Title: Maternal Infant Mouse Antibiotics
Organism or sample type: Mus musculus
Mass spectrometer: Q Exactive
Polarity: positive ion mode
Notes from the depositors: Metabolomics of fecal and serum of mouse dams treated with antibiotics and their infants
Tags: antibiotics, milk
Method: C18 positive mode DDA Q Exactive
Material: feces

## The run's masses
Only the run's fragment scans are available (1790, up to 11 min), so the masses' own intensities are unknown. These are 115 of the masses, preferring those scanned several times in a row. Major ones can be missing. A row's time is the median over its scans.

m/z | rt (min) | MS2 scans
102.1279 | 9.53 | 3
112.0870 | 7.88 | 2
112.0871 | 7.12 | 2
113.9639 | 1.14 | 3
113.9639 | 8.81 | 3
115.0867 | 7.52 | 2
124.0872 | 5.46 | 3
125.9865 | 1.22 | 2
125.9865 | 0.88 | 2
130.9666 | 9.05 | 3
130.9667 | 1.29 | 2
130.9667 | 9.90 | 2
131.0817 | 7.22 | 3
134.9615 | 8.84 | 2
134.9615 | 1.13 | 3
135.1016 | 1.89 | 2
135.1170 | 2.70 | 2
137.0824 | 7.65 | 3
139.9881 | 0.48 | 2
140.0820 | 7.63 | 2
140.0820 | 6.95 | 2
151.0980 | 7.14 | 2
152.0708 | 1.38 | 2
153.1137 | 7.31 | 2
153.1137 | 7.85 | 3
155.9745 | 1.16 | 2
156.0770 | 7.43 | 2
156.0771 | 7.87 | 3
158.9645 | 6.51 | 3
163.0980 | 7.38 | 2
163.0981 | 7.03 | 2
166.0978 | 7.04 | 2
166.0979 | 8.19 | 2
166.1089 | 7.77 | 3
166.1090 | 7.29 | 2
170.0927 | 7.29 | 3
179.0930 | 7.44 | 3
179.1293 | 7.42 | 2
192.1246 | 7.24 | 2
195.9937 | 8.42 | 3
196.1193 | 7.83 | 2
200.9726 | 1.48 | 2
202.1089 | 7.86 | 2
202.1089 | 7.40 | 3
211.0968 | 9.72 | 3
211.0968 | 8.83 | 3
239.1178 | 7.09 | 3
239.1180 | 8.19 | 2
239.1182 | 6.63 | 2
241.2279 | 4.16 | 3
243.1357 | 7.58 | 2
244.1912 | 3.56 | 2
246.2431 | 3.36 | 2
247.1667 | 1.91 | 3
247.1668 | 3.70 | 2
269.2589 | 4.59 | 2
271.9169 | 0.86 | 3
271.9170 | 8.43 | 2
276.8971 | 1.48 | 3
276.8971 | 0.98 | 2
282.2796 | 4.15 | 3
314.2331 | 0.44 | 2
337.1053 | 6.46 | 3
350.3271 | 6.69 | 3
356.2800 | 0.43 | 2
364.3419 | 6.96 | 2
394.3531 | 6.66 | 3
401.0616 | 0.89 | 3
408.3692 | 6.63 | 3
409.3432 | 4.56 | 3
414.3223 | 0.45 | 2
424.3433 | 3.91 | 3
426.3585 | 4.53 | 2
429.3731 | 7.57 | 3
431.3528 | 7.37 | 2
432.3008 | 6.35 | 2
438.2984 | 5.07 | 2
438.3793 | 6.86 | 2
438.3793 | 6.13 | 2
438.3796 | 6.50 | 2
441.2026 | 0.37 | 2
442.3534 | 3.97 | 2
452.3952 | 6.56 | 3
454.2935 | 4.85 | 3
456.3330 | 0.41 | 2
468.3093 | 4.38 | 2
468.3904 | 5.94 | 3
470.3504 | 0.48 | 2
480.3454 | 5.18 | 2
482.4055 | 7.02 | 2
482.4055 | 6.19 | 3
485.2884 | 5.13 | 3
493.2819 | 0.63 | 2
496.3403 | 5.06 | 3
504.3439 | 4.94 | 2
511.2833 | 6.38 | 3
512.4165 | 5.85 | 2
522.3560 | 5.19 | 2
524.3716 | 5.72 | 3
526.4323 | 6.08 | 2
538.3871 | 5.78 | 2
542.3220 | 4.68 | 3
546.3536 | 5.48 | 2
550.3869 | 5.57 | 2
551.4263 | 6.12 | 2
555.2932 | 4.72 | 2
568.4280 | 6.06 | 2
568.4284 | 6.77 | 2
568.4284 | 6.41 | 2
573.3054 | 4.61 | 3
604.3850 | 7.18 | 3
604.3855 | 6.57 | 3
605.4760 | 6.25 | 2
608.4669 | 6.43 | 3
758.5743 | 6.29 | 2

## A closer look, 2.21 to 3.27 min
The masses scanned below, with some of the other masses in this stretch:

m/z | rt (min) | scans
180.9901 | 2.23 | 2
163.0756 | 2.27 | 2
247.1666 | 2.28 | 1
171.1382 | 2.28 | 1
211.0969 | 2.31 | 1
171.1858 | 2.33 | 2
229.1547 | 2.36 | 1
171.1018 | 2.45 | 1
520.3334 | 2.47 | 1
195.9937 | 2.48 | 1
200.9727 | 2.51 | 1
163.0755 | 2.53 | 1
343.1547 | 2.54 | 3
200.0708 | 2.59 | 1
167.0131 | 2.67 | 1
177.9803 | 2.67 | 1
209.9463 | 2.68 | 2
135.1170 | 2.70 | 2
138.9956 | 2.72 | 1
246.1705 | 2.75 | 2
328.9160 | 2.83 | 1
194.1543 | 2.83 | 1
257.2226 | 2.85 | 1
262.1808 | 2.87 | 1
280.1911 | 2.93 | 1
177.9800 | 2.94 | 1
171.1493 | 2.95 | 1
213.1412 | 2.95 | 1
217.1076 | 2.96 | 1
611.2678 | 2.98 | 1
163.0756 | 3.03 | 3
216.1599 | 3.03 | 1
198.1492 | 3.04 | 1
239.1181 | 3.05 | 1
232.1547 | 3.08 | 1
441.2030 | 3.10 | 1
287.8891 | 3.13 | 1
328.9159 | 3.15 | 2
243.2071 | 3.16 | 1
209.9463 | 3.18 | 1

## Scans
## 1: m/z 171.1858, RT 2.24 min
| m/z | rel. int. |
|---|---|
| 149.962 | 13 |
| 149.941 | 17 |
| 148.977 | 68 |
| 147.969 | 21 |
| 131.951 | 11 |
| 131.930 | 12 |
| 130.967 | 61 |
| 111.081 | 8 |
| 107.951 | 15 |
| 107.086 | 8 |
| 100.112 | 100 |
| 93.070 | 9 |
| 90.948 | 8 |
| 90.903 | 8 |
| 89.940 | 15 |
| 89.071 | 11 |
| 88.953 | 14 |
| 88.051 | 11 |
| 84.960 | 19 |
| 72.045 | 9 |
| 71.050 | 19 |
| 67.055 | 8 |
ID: Tentative composition C10H23N2+. Much of the strong signal is not assigned to this ion.

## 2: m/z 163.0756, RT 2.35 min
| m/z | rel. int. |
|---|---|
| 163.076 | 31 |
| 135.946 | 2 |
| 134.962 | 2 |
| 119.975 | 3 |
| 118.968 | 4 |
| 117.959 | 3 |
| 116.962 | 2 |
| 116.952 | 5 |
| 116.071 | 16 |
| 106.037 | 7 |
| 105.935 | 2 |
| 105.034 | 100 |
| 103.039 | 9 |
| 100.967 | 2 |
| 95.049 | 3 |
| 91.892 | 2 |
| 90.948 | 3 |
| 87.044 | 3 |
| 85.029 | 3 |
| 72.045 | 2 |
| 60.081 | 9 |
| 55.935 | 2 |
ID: Ion formula C10H11O2+; adduct and structure open. Possibly formed in the source.
Assigned peaks: 163.076: precursor | 105.034: C7H5O+ loss of C3H6O

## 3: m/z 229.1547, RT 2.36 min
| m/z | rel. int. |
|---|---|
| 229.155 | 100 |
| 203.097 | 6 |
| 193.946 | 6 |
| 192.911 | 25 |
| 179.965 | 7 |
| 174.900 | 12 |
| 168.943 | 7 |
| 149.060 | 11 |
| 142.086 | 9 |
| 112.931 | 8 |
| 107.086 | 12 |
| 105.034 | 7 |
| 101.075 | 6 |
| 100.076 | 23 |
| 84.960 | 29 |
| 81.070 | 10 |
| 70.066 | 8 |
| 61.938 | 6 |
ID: Tentative composition C11H21N2O3+. This ion alone may not settle the call.

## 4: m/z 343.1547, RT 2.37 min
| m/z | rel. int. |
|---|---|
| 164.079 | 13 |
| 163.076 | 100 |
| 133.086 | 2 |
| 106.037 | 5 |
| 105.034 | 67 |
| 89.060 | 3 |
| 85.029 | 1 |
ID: Ion formula C20H23O5+; adduct and structure open.
Assigned peaks: 163.076: C10H11O2+ loss of C10H12O3 | 105.034: C7H5O+

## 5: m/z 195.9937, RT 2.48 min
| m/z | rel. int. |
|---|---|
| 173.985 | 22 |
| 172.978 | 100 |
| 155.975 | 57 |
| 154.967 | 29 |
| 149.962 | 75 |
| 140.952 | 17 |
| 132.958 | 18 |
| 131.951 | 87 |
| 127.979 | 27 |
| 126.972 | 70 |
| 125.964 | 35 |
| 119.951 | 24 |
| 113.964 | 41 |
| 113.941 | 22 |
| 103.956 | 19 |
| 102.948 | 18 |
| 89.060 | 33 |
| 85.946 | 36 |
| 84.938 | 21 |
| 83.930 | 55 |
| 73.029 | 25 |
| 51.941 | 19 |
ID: Likely inorganic or metal-containing ion.

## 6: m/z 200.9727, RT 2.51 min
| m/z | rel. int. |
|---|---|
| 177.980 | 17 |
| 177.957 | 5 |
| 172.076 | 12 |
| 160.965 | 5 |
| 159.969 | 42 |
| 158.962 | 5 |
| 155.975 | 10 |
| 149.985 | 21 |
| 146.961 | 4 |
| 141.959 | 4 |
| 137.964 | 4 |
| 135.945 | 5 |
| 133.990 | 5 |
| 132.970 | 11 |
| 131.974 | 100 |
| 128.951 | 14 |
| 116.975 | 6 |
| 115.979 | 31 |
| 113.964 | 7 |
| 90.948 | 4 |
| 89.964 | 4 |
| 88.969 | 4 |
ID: Likely inorganic or metal-containing ion.

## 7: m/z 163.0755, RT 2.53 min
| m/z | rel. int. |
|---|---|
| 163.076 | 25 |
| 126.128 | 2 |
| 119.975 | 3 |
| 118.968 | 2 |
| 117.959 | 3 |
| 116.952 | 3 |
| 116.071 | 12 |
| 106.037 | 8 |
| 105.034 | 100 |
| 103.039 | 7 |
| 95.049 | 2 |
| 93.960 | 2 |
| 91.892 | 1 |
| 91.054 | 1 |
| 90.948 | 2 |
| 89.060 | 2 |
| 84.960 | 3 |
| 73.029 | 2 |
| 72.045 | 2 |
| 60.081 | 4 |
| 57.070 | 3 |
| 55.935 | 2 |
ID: Ion formula C10H11O2+; adduct and structure open. Possibly formed in the source.
Assigned peaks: 163.076: precursor | 105.034: C7H5O+ loss of C3H6O

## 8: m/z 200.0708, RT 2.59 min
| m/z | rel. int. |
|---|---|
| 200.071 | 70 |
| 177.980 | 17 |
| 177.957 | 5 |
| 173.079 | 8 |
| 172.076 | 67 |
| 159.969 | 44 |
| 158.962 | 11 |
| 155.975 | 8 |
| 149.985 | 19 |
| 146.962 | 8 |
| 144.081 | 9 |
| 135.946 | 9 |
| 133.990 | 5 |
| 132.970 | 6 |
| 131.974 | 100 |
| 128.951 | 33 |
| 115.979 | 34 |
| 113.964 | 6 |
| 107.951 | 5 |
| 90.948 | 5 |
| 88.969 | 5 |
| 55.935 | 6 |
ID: Tentative composition C12H10NO2+. This ion alone may not settle the call. Much of the strong signal is not assigned to this ion.

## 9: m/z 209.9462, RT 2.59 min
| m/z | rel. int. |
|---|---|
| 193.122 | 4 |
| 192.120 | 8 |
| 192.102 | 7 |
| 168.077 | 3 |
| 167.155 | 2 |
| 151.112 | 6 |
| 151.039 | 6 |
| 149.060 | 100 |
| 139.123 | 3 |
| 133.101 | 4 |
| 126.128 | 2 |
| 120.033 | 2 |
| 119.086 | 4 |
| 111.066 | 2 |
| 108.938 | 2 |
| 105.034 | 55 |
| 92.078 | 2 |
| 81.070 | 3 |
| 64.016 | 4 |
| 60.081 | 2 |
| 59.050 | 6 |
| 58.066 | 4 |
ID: Formula: undetermined. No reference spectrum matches.

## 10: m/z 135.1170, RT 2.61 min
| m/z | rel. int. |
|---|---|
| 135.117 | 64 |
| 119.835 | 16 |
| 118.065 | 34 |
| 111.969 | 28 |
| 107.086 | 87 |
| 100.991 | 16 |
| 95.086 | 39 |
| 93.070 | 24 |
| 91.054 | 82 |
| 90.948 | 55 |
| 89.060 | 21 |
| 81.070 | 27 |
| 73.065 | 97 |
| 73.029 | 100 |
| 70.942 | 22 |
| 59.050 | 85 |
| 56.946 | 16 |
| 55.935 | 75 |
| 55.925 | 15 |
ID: Ion formula C10H15+; adduct and structure open.

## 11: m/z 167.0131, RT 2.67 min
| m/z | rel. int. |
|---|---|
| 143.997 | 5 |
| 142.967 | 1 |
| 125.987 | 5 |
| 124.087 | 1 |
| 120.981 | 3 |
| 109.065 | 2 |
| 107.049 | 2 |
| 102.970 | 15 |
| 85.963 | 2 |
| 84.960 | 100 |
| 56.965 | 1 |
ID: Likely inorganic or metal-containing ion.

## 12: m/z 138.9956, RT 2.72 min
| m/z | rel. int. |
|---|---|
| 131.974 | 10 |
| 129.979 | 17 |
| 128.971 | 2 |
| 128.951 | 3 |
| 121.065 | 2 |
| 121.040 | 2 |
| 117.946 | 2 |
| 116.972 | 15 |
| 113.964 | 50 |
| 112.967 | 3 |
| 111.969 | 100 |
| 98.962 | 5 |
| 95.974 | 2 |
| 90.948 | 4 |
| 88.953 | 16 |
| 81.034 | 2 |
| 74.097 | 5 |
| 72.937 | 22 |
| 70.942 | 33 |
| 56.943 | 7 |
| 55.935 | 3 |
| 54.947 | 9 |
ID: Likely inorganic or metal-containing ion.

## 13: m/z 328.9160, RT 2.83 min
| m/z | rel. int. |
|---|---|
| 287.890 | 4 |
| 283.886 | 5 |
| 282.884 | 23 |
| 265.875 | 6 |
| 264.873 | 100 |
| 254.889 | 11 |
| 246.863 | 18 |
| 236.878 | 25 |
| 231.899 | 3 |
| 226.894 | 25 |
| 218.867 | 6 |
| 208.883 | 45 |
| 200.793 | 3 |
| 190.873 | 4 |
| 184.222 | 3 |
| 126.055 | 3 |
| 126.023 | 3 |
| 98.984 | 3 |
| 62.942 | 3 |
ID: Likely inorganic or metal-containing ion.

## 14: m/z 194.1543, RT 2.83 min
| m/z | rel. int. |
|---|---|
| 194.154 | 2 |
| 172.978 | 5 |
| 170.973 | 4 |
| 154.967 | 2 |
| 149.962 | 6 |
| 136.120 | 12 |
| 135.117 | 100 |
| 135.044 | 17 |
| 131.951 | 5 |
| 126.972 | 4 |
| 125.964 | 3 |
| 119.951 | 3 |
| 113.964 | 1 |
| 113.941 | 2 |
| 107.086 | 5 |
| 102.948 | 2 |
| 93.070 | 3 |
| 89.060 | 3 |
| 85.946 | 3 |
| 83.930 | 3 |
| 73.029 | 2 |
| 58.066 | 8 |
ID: Tentative composition C12H20NO+. This spectrum alone may not be enough to confirm it.
Assigned peaks: 194.154: precursor | 135.117: C10H15+ loss of C2H5NO | 107.086: C8H11+ loss of C4H9NO | 58.066: C3H8N+ loss of C9H12O

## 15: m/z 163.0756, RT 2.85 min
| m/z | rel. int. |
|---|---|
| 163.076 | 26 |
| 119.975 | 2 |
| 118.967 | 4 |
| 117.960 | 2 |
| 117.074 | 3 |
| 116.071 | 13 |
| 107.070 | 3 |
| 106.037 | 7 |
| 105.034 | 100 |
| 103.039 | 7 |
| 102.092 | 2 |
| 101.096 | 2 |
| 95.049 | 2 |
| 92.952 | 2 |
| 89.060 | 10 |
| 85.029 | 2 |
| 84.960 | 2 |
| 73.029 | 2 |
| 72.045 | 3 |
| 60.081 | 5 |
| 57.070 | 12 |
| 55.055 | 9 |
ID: Ion formula C10H11O2+; adduct and structure open. Possibly formed in the source.
Assigned peaks: 163.076: precursor | 105.034: C7H5O+ loss of C3H6O | 55.055: C4H7+ loss of C6H4O2

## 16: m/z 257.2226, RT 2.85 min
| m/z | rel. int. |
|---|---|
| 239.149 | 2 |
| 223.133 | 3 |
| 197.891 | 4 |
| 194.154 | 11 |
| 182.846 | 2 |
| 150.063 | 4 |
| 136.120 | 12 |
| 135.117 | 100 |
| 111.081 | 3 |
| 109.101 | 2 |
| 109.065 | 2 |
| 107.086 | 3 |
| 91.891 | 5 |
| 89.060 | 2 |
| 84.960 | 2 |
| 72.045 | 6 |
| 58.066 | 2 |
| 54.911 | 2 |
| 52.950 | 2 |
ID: Candidate ion formulas, none certain: C14H29N2O2+ 0.60. If C14H29N2O2+: assigned ions: 194.154 C12H20NO+, 135.117 C10H15+, 72.045 C3H6NO+. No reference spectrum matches.

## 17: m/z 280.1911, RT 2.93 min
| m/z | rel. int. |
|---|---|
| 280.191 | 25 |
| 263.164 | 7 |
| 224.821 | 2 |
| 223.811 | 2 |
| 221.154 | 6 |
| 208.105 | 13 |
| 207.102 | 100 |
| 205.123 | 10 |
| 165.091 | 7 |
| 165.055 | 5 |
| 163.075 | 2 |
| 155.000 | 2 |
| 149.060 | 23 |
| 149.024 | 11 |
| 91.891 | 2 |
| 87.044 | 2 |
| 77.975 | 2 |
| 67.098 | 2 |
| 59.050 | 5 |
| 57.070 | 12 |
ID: Ion formula C16H26NO3+; adduct and structure open.
Assigned peaks: 280.191: precursor | 263.164: C16H23O3+ loss of NH3 | 221.154: C14H21O2+ loss of C2H5NO | 207.102: C12H15O3+ loss of C4H11N | 205.123: C13H17O2+ loss of C3H9NO | 165.091: C10H13O2+ loss of C6H13NO | 165.055: C9H9O3+ loss of C7H17N | 149.060: C9H9O2+ loss of C7H17NO | 149.024: C8H5O3+ | 59.050: C3H7O+ | 57.070: C4H9+

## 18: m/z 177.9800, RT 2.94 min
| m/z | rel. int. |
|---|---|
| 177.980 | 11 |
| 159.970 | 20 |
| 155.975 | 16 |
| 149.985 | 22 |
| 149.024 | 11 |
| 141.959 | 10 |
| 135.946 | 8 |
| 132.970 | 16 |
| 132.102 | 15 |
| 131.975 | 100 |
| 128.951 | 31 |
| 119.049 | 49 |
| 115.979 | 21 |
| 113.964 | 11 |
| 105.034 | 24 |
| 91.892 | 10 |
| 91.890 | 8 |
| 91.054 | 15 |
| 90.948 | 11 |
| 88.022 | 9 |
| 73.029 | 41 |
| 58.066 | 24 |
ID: Neutral losses: H2O to 159.970, CO to 149.985, CH2O2 to 131.975, CH2O2 + H2O to 113.964. Formula: undetermined. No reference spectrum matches.

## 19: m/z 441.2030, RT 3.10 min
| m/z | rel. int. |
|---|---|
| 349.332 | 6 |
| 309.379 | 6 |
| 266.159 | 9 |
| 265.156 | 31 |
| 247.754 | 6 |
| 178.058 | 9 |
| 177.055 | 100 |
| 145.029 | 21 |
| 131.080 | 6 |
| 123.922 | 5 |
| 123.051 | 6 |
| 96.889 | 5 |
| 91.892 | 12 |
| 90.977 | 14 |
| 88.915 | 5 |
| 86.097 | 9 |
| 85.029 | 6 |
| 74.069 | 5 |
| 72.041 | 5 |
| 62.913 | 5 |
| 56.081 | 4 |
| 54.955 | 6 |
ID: [M+H]+ of C24H28N2O6; best candidate, uncertain: Diferuloyl putrescine, COc1cc(C=CC(=O)NCCCCNC(=O)C=Cc2ccc(O)c(OC)c2)ccc1O. This scan alone may not settle the call.
Possible structures for C24H28N2O6 [M+H]+ (probability): Diferuloyl putrescine, COc1cc(C=CC(=O)NCCCCNC(=O)C=Cc2ccc(O)c(OC)c2)ccc1O: 0.52 | COc1cc(C=CC(=O)N(CCCCN)C(=O)C=Cc2ccc(O)c(OC)c2)ccc1O: 0.07 | other: 0.41
Assigned peaks: 265.156: C14H21N2O3+ loss of C10H8O3 | 177.055: C10H9O3+ | 145.029: C9H5O2+ | 86.097: C5H12N+ | 85.029: C4H5O2+

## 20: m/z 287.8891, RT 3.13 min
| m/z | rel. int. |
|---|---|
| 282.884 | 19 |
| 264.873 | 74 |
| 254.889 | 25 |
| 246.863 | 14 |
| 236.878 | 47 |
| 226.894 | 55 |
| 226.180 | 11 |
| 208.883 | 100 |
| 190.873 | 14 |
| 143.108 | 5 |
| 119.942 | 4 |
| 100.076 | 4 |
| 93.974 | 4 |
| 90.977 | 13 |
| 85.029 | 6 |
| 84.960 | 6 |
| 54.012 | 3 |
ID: Likely inorganic or metal-containing ion.

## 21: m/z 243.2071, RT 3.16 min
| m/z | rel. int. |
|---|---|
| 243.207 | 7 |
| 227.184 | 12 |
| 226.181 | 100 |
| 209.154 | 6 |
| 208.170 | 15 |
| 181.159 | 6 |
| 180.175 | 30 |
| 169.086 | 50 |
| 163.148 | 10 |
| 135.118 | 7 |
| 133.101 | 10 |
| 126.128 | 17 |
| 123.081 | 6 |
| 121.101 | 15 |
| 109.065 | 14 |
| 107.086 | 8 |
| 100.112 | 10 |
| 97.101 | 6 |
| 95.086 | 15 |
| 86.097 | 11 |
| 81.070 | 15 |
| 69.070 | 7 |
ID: Tentative composition C13H27N2O2+. This ion alone may not settle the call.
Assigned peaks: 243.207: precursor | 226.181: C13H24NO2+ loss of NH3 | 208.170: C13H22NO+ loss of H2O + NH3 | 181.159: C12H21O+ loss of CH6N2O | 180.175: C12H22N+ loss of CH5NO2 | 163.148: C12H19+ | 135.118: C10H15+ | 133.101: C10H13+ | 126.128: C8H16N+ loss of C5H11NO2 | 123.081: C8H11O+ | 121.101: C9H13+ | 109.065: C7H9O+ | 107.086: C8H11+ | 100.112: C6H14N+ loss of C7H13NO2 | 97.101: C7H13+ loss of C6H14N2O2 | 95.086: C7H11+ loss of C6H16N2O2 | 86.097: C5H12N+ loss of C8H15NO2 | 81.070: C6H9+ loss of C7H18N2O2 | 69.070: C5H9+ loss of C8H18N2O2

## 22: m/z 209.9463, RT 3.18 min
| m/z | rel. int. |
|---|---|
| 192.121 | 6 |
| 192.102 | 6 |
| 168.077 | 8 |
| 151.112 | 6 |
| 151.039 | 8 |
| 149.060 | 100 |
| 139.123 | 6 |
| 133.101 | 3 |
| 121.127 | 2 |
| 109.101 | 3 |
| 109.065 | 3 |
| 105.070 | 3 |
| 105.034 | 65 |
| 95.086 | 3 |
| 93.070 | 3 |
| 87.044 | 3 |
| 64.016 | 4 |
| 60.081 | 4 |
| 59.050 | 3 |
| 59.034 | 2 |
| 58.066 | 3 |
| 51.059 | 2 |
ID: Formula: undetermined. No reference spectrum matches.

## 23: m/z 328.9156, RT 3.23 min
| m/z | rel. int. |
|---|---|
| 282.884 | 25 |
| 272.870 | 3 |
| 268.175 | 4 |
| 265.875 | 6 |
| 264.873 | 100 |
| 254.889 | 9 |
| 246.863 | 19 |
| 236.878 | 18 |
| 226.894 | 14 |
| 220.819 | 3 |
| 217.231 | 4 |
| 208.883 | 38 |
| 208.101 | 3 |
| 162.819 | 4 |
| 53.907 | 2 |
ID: Likely inorganic or metal-containing ion.

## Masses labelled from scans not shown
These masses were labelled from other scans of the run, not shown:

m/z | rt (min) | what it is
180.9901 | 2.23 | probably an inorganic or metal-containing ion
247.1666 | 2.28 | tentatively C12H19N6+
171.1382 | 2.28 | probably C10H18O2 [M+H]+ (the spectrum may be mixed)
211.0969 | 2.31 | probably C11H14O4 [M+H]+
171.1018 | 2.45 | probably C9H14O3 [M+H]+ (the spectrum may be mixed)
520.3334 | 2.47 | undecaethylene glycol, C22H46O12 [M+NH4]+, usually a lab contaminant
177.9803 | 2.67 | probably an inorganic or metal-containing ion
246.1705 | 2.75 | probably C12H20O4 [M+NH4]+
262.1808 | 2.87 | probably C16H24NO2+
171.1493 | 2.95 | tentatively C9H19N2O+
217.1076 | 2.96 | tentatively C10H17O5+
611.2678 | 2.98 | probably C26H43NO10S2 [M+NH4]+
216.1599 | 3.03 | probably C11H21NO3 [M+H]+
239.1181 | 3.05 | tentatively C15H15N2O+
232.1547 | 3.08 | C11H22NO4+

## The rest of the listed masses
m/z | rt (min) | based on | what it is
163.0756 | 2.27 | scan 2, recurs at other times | C10H11O2+ (perhaps background, or a peak's tail)
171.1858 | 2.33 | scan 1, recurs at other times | tentatively C10H23N2+ (the spectrum may be mixed) (perhaps background, or a peak's tail)
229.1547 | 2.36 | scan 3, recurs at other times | tentatively C11H21N2O3+ (perhaps background, or a peak's tail)
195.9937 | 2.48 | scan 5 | probably an inorganic or metal-containing ion
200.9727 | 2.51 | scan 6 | probably an inorganic or metal-containing ion
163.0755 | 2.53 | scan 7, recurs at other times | C10H11O2+ (perhaps background, or a peak's tail)
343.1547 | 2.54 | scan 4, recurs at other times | C20H23O5+ (perhaps background, or a peak's tail)
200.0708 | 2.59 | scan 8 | tentatively C12H10NO2+ (the spectrum may be mixed)
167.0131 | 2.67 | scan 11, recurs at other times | probably an inorganic or metal-containing ion (perhaps background, or a peak's tail)
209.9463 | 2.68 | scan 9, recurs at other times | not assigned (perhaps background, or a peak's tail)
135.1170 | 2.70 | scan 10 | probably C10H15+
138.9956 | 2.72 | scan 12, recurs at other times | probably an inorganic or metal-containing ion (perhaps background, or a peak's tail)
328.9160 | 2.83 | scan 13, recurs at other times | probably an inorganic or metal-containing ion (perhaps background, or a peak's tail)
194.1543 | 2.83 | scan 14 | tentatively C12H20NO+
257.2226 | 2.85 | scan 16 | not assigned
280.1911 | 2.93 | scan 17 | C16H26NO3+
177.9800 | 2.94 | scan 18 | not assigned
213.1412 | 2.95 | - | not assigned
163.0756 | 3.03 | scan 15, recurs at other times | C10H11O2+ (perhaps background, or a peak's tail)
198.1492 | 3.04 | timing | probably [M+H-H2O]+ of the molecule that gives 216.1599 (C11H21NO3)
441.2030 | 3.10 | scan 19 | tentatively Diferuloyl putrescine, C24H28N2O6 [M+H]+
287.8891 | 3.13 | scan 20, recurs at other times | probably an inorganic or metal-containing ion (perhaps background, or a peak's tail)
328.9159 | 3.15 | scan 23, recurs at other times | probably an inorganic or metal-containing ion (perhaps background, or a peak's tail)
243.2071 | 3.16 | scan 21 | tentatively C13H27N2O2+
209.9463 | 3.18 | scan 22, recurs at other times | not assigned (perhaps background, or a peak's tail)

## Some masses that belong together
- At 3.03 min, 2 masses probably come from one molecule, C11H21NO3: 216.1599 [M+H]+ and 198.1492 [M+H-H2O]+.